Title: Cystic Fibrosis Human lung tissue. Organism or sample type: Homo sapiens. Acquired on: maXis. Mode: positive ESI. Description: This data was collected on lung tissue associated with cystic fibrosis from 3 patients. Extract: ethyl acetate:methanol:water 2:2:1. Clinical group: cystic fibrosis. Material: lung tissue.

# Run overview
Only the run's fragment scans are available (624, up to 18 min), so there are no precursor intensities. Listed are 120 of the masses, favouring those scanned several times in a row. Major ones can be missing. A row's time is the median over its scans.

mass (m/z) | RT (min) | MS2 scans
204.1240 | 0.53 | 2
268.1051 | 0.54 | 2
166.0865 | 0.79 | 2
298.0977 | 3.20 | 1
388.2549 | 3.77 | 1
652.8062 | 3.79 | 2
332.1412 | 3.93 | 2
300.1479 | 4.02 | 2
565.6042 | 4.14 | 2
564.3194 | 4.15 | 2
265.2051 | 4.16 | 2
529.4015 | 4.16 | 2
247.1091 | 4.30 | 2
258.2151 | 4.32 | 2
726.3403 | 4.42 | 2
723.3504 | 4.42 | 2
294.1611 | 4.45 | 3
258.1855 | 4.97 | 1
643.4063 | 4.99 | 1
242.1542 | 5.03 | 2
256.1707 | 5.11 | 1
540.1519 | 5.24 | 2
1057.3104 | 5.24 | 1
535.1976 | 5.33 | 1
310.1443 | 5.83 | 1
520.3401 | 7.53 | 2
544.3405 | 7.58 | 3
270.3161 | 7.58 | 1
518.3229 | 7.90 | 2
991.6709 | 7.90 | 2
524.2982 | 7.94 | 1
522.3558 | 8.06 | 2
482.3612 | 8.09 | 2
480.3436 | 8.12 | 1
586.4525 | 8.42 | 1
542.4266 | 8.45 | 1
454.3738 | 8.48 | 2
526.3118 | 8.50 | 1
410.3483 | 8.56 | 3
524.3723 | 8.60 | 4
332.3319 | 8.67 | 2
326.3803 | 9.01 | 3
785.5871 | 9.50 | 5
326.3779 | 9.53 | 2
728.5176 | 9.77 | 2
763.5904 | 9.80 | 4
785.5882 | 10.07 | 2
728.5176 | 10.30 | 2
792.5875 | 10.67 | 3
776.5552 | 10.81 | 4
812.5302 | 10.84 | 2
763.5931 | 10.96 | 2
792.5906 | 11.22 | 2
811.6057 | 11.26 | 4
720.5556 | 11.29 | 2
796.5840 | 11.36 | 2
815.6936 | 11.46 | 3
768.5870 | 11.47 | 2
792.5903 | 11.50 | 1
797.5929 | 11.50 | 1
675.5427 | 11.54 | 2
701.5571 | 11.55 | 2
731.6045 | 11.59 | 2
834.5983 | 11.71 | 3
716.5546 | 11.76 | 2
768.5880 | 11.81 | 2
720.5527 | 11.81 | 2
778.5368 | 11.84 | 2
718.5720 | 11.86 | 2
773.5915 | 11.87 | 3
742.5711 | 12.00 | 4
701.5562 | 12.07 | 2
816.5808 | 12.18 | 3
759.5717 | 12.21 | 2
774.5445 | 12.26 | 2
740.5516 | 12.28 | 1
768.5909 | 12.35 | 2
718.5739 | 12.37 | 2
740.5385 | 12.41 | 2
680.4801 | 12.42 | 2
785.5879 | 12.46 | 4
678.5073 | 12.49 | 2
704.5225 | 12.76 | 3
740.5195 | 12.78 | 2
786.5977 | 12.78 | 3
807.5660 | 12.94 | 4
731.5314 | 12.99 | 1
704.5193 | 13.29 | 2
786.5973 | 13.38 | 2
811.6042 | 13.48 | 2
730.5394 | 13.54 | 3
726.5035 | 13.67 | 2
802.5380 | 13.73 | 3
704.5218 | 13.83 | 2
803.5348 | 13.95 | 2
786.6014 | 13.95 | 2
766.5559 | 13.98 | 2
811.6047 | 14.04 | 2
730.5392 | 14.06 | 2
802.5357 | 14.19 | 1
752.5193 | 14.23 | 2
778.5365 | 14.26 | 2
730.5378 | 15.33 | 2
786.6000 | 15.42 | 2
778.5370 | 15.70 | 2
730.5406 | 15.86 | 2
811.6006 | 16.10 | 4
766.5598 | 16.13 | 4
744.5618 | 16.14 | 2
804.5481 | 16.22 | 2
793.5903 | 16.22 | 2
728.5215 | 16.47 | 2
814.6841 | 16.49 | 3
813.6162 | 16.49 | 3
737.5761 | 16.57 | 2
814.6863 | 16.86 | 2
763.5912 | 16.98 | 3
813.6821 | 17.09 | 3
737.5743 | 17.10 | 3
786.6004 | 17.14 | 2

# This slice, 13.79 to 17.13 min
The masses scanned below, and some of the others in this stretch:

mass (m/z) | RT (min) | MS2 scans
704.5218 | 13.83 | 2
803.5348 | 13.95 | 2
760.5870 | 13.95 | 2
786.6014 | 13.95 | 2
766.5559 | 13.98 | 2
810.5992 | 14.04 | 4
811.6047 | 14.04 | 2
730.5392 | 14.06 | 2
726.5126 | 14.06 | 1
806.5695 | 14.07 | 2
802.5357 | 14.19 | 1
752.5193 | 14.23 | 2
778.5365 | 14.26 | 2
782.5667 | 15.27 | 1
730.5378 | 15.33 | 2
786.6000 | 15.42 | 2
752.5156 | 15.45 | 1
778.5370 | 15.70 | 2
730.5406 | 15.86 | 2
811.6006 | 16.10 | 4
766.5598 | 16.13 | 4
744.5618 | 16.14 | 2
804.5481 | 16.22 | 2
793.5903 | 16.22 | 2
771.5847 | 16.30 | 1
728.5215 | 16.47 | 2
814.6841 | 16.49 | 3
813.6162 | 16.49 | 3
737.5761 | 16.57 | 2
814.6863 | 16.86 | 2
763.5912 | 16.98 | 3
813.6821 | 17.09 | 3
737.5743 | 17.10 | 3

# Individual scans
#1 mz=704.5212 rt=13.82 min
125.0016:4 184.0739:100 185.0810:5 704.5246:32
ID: Likely formula C38H74NO8P ([M+H]+, ion C38H75NO8P+). (p = 1.00) Class: Glycerophospholipids.

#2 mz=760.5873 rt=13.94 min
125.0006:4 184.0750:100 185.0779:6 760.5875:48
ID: Likely formula C42H82NO8P ([M+H]+, ion C42H83NO8P+). (p = 0.96) Class: Glycerophospholipids.

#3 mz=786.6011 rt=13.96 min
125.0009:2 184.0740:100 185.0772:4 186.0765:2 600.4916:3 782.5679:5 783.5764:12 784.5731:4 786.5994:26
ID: Level 3: PC 36:2 | C44H84NO8P | [M+H]+.

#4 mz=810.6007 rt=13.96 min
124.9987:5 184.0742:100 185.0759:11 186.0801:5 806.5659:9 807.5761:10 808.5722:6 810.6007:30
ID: Fragments are those of a phosphatidylcholine. Mass fits PC 38:4, C46H84NO8P, as [M+H]+. Only the total of carbons and double bonds is known.

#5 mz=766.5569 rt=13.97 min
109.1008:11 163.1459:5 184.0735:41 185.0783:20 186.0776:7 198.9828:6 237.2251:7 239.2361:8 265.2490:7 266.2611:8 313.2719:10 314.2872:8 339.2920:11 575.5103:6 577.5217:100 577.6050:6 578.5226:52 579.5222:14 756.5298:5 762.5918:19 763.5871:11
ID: Level 3: PG 34:1 | C40H77O10P | [M+NH4]+.
Peaks: 109.1008 C8H13+; 239.2361 C16H31O+; 313.2719 C19H37O3+; 314.2872 C22H36N+; 339.2920 C21H39O3+; 575.5103 C37H67O4+; 577.5217 C37H69O4+

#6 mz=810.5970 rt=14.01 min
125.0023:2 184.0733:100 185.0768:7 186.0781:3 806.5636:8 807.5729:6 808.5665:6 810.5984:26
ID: phosphatidylcholine; PC 38:4; C46H84NO8P; [M+H]+.

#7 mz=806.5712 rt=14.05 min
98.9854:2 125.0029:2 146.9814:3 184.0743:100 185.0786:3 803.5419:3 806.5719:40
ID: Likely formula C46H80NO8P ([M+H]+, ion C46H81NO8P+). (p = 0.94)

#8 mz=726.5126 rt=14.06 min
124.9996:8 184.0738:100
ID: Tentatively the lipid PC 32:4 (C40H72NO8P, [M+H]+). (p = 0.68)

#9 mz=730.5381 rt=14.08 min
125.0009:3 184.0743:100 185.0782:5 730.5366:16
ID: Likely formula C40H76NO8P ([M+H]+, ion C40H77NO8P+). (p = 0.94) Class: Glycerophospholipids.

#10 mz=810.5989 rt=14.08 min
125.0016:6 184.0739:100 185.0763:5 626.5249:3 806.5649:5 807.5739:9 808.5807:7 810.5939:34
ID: PC 38:4, C46H84NO8P, [M+H]+; phosphatidylcholine by its class-specific fragments.

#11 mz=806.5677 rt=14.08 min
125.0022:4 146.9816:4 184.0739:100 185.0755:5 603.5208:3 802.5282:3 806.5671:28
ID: Likely formula C46H80NO8P ([M+H]+, ion C46H81NO8P+). (p = 0.94)

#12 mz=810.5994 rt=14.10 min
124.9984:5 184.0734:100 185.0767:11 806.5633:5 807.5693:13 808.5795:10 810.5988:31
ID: PC 38:4, C46H84NO8P, [M+H]+; phosphatidylcholine by its class-specific fragments.

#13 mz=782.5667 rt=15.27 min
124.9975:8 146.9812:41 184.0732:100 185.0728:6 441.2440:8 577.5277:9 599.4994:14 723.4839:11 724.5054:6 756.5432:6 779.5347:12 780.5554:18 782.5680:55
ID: Ion formula probably C44H81NO8P+. (p = 0.70). Class: Glycerophospholipids.
Peaks: 441.2440 C23H38O6P+; 782.5680 precursor

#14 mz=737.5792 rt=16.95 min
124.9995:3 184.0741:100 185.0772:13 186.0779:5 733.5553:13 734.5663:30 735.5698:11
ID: Ion formula probably C39H82N2O8P+. Another ion of the same compound would help confirm this. (p = 0.61)

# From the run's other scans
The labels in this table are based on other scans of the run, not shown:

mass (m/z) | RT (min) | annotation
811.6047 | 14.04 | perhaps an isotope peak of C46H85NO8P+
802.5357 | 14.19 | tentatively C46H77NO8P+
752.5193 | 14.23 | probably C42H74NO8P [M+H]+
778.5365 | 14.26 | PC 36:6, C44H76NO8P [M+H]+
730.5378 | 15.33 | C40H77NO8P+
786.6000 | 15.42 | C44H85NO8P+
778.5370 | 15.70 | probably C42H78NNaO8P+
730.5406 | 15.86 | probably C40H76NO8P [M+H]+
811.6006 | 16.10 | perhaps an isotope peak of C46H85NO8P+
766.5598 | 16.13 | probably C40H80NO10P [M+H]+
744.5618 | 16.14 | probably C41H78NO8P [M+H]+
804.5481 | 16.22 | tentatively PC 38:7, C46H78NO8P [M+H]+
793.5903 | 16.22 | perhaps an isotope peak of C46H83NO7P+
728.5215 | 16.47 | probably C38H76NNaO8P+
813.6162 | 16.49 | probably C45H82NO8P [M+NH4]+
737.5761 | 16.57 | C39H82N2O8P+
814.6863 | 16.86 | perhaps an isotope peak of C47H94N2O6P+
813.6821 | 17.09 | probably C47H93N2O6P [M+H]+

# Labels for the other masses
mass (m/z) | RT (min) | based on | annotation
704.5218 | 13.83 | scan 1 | probably C38H74NO8P [M+H]+
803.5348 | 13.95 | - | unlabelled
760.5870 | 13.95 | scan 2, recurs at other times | probably C42H82NO8P [M+H]+ (perhaps background, or a peak's tail)
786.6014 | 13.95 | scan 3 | PC 36:2, C44H84NO8P [M+H]+
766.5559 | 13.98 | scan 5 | PG 34:1 or its isomer BMP, C40H77O10P [M+NH4]+
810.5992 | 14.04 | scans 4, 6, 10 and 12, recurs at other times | PC 38:4, C46H84NO8P [M+H]+ (perhaps background, or a peak's tail)
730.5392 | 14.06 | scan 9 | probably C40H76NO8P [M+H]+
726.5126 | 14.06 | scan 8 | tentatively PC 32:4, C40H72NO8P [M+H]+
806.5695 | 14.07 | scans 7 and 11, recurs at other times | probably C46H80NO8P [M+H]+ (perhaps background, or a peak's tail)
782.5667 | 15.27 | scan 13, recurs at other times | tentatively C44H81NO8P+ (perhaps background, or a peak's tail)
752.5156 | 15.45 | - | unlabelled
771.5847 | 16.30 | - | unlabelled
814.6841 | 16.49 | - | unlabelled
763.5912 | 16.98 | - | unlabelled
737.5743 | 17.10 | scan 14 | tentatively C39H82N2O8P+